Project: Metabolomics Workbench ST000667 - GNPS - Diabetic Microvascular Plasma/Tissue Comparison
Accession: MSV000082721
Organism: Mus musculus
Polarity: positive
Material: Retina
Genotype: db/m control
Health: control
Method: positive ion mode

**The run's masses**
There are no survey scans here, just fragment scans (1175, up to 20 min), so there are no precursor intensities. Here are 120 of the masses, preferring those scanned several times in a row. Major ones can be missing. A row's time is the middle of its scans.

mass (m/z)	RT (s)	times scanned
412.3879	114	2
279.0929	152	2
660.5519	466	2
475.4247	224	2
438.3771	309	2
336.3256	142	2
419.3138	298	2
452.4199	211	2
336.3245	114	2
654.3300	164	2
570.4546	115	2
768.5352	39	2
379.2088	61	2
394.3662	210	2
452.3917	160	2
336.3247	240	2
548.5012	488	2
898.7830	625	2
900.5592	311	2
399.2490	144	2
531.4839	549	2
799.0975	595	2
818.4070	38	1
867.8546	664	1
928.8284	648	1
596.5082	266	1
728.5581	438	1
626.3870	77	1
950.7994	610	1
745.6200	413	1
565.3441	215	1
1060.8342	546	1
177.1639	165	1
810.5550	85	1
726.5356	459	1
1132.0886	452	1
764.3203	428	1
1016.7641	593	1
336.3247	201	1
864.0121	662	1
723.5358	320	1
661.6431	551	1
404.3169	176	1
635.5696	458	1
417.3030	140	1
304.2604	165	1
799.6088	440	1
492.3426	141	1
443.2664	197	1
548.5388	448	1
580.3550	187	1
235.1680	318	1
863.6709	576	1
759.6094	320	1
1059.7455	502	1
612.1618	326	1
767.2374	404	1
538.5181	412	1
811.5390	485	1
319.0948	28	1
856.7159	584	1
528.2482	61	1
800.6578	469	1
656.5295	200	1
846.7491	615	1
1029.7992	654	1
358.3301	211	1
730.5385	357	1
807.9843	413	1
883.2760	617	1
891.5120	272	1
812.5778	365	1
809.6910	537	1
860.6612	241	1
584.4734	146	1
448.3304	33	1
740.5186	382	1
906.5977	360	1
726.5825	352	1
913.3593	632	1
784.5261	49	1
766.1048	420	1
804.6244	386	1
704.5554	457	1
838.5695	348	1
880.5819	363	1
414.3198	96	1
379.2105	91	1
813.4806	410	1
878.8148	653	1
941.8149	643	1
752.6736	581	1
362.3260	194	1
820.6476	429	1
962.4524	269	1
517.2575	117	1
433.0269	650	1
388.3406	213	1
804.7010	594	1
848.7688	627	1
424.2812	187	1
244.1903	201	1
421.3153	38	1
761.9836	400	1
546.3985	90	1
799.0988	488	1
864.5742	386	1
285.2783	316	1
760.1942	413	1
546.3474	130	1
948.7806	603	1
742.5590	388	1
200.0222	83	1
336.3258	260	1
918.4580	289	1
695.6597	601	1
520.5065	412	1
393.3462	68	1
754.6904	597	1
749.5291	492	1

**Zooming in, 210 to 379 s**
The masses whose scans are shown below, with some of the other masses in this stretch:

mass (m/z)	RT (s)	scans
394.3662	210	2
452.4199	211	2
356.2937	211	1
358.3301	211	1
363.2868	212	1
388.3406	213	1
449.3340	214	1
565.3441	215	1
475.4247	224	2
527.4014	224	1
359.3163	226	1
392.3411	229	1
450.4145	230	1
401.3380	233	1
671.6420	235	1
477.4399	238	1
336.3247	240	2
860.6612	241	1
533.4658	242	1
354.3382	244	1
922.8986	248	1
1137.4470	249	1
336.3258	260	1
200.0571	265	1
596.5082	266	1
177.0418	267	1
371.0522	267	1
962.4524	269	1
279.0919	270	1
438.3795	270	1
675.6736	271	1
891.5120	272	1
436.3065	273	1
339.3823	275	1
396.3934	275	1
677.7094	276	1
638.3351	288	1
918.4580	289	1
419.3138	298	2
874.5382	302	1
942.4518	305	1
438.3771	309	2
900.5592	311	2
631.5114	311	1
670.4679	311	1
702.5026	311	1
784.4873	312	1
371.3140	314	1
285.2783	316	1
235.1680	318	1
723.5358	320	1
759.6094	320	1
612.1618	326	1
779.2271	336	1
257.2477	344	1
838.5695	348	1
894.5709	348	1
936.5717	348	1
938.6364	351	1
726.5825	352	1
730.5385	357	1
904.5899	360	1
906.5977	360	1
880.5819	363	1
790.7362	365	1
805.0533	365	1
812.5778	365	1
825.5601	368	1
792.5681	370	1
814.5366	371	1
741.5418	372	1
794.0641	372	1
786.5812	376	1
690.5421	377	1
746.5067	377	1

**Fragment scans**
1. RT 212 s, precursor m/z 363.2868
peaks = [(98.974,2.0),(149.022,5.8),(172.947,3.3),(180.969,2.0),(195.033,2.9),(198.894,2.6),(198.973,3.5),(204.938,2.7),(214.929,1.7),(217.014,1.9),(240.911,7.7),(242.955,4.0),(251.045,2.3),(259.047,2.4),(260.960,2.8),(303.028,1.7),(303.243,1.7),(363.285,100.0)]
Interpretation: Tentative composition C21H40NaO3+. This ion alone may not settle the call.

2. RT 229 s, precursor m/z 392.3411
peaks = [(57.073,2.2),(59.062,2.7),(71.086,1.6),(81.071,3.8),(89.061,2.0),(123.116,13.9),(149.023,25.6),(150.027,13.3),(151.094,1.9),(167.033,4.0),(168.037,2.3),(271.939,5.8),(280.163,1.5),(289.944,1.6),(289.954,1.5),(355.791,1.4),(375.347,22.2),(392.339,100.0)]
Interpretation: Low-mass fragments fit 71.086 C5H11+, 59.062 C2H7N2+.

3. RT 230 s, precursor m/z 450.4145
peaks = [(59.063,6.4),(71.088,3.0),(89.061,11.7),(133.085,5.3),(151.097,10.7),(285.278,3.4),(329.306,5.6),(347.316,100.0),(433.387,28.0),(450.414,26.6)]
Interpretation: Tentative composition C25H56NO5+.
Annotated peaks:
  450.414 precursor
  433.387 C25H53O5+ (loss of NH3)
  347.316 C20H43O4+
  151.097 C6H15O4+

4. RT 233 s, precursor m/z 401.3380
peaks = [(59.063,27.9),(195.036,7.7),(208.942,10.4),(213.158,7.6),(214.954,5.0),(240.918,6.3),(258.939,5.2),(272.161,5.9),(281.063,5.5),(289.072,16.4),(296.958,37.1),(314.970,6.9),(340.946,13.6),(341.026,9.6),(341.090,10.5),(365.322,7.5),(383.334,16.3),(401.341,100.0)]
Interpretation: The ion is C27H45O2+. A better scan would help confirm this.

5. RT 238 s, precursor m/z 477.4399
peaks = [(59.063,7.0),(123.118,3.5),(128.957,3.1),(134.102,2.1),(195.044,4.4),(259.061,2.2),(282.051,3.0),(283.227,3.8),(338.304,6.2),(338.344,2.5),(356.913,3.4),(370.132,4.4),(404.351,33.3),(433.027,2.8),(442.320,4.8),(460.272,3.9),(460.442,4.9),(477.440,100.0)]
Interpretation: Tentative formulas, best first: C30H57N2O2+, score 0.24.

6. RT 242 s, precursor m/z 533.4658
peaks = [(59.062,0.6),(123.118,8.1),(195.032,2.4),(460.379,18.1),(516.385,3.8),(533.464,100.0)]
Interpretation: Tentative formulas, best first: C33H61N2O3+, score 0.60. The first would be C33H60N2O3 as [M+H]+. If C33H61N2O3+: fragments: 460.379 C29H50NO3+, 123.118 C9H15+.

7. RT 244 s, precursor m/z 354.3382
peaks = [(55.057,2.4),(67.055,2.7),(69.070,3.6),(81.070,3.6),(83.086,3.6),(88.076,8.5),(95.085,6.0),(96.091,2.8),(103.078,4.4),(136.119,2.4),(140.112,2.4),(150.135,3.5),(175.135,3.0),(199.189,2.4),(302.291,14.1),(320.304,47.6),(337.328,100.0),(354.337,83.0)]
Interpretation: Low-mass fragments fit 95.085 C7H11+, 88.076 C4H10NO+.

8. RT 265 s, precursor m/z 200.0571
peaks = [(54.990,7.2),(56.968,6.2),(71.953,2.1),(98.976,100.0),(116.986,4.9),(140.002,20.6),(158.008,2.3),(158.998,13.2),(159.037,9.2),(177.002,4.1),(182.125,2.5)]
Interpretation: Likely calcium adduct ion: CaC7H14NO3+.

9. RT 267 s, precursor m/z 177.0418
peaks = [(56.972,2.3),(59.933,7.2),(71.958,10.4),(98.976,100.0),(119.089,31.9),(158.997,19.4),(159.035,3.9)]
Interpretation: Reads as metal adduct ion.

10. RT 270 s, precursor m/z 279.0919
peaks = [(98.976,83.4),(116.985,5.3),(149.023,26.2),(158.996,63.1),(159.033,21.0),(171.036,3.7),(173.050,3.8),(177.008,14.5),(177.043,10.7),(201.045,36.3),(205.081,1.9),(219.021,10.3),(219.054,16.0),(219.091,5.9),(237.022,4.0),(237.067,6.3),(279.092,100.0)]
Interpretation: The ion is C18H16OP+. Some main peaks are unassigned, so the spectrum may be mixed.

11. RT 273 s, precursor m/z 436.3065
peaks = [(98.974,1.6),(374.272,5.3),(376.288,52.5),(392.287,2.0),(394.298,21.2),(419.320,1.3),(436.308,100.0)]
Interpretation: Tentative formulas, best first: C22H46NO5S+, score 0.26. Neutral losses: C2H2O to 394.298, C2H4O2 to 376.288.

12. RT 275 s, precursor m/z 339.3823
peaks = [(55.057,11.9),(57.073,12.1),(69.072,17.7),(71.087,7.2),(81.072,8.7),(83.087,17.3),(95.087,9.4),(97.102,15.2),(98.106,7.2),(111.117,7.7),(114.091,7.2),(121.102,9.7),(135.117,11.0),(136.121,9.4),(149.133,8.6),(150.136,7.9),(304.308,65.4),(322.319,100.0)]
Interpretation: Low-mass fragments fit 135.117 C10H15+, 121.102 C9H13+, 111.117 C8H15+, 97.102 C7H13+.

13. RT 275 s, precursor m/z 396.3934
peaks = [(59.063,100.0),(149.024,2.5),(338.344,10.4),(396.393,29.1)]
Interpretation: Tentative composition C24H50N3O+. This ion alone may not settle the call. Some main peaks are unassigned, so the spectrum may be mixed.

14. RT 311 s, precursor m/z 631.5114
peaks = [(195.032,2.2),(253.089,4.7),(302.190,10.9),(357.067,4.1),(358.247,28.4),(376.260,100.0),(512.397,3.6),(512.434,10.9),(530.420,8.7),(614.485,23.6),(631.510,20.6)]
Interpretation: Tentative formulas, best first: C37H67N4O4+, score 0.39. Neutral losses: NH3 to 614.485.

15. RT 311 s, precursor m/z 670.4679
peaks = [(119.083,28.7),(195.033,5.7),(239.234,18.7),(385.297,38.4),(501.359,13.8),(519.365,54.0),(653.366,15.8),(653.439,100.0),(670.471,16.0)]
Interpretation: Tentative composition C40H64NO7+.
Annotated peaks:
  670.471 precursor
  653.439 C40H61O7+ (loss of NH3)
  519.365 C31H51O6+
  501.359 C31H49O5+
  385.297 C22H41O5+

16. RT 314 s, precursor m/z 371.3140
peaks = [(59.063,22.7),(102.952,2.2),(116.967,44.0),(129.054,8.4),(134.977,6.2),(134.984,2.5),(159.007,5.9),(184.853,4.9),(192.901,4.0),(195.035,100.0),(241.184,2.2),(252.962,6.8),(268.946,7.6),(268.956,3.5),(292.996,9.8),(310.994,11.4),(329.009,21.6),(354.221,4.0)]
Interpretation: Tentative composition C22H43O4+. This spectrum alone may not be enough to confirm it. Some main peaks are unassigned, so the spectrum may be mixed.

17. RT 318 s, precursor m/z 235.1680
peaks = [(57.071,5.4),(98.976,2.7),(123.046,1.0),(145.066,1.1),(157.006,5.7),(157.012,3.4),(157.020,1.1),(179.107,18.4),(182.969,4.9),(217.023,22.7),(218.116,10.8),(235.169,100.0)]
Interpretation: The ion is C15H23O2+.

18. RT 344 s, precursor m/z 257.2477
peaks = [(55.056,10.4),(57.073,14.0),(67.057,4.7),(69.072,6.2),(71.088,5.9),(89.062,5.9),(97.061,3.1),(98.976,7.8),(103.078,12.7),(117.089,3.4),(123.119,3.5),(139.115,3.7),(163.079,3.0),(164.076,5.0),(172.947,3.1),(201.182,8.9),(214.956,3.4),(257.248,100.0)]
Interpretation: Ion C16H33O2+, likely [M+H]+ of C16H32O2; structure open.

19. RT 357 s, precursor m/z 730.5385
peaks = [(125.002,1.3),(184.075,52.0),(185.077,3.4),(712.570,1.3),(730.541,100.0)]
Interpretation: Level 3: PC 32:2 | C40H76NO8P | [M+H]+.

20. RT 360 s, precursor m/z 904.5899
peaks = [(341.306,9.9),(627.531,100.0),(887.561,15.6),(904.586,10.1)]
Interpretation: Fragments are those of a phosphatidylinositol. Mass fits PI 38:4, C47H83O13P, as [M+NH4]+. Sum composition; the individual chains are not resolved.
Annotated peaks:
  904.586 precursor
  887.561 C47H84O13P+ (loss of NH3)
  627.531 C41H71O4+
  341.306 C21H41O3+

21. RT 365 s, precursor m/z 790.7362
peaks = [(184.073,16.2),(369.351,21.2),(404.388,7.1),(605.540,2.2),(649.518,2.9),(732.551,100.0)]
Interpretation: Tentative composition C54H96NO2+. Some main peaks are unassigned, so the spectrum may be mixed.

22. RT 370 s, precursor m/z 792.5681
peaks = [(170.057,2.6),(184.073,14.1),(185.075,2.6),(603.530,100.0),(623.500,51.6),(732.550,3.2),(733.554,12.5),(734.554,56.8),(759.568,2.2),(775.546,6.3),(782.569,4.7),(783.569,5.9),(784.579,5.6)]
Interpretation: Fragments are those of a phosphatidylglycerol (or its isomer BMP). Mass fits PG 36:2, C42H79O10P, as [M+NH4]+.
Annotated peaks:
  775.546 C42H80O10P+ (loss of NH3)

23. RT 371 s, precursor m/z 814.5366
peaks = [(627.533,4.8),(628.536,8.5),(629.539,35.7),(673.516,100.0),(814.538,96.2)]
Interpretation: Level 3: PE 42:9 | C47H76NO8P | [M+H]+. Sum composition; the individual chains are not resolved.
Annotated peaks:
  814.538 precursor
  627.533 C41H71O4+

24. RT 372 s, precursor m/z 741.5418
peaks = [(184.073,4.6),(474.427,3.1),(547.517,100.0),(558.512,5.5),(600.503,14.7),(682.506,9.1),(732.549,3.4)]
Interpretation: Tentative composition C42H78O8P+. This ion alone may not settle the call.
Annotated peaks:
  547.517 C33H72O3P+

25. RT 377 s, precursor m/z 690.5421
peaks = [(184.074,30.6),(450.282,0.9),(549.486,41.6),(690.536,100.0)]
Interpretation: ether phosphatidylcholine; PC O-30:1; C38H76NO7P; [M+H]+.
Annotated peaks:
  690.536 precursor
  549.486 C35H65O4+
  184.074 C5H15NO4P+

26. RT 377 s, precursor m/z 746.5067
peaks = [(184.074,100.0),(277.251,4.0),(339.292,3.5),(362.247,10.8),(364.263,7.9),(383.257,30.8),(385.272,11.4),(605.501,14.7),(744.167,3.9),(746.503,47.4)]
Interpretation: The ion is C43H73NO7P+.
Annotated peaks:
  746.503 precursor
  277.251 C19H33O+
  184.074 C5H15NO4P+

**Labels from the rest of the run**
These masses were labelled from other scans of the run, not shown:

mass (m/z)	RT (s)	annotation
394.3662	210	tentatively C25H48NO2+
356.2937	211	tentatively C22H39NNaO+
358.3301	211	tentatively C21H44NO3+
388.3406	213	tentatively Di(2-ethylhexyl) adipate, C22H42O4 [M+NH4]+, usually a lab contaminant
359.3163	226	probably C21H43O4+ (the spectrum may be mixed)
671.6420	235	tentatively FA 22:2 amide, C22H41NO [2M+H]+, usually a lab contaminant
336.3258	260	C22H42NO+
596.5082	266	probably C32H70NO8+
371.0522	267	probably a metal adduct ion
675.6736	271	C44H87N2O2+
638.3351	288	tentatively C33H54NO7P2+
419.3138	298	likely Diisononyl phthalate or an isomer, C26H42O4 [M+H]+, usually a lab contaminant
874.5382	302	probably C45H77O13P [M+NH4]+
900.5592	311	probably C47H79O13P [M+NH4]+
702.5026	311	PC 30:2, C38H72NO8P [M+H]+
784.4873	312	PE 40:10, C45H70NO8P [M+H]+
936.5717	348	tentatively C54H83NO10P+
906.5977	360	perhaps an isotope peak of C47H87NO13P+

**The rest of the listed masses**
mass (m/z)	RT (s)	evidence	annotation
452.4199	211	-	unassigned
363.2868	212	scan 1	tentatively C21H40NaO3+
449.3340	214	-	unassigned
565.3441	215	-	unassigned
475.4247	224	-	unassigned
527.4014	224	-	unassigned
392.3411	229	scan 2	unassigned
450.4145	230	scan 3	tentatively C25H56NO5+
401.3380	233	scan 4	probably C27H45O2+
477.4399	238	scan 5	unassigned
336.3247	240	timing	probably [M+H]+ of the molecule that gives 671.6420 (tentatively FA 22:2 amide), usually a lab contaminant
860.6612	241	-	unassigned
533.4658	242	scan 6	unassigned
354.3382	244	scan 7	unassigned
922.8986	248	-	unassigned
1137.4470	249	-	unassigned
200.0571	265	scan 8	probably a calcium adduct ion
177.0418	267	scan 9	probably a metal adduct ion
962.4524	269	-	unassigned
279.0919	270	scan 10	probably C18H16OP+ (the spectrum may be mixed)
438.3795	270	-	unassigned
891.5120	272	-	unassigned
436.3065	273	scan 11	unassigned
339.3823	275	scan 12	unassigned
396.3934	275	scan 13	tentatively C24H50N3O+ (the spectrum may be mixed)
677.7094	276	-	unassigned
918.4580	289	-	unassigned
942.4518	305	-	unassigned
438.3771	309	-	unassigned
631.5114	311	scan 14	unassigned
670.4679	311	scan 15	tentatively C40H64NO7+
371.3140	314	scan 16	tentatively C22H43O4+ (the spectrum may be mixed)
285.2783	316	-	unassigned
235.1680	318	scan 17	probably C15H23O2+
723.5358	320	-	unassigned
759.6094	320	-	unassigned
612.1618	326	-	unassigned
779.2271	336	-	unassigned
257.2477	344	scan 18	probably C16H32O2 [M+H]+
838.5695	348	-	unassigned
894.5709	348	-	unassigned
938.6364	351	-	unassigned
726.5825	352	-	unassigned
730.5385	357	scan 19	PC 32:2, C40H76NO8P [M+H]+
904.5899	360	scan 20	PI 38:4, C47H83O13P [M+NH4]+
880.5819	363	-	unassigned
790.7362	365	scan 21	tentatively C54H96NO2+ (the spectrum may be mixed)
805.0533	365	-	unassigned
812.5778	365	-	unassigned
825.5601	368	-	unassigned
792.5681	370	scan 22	PG 36:2 or its isomer BMP, C42H79O10P [M+NH4]+
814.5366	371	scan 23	PE 42:9, C47H76NO8P [M+H]+
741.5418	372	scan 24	tentatively C42H78O8P+
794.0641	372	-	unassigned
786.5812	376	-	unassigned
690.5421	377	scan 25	PC O-30:1, C38H76NO7P [M+H]+
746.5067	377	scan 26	C43H73NO7P+

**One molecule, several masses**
- At 235 s, 2 masses probably come from one molecule, tentatively FA 22:2 amide (C22H41NO), usually a lab contaminant: 671.6420 [2M+H]+ and 336.3247 [M+H]+.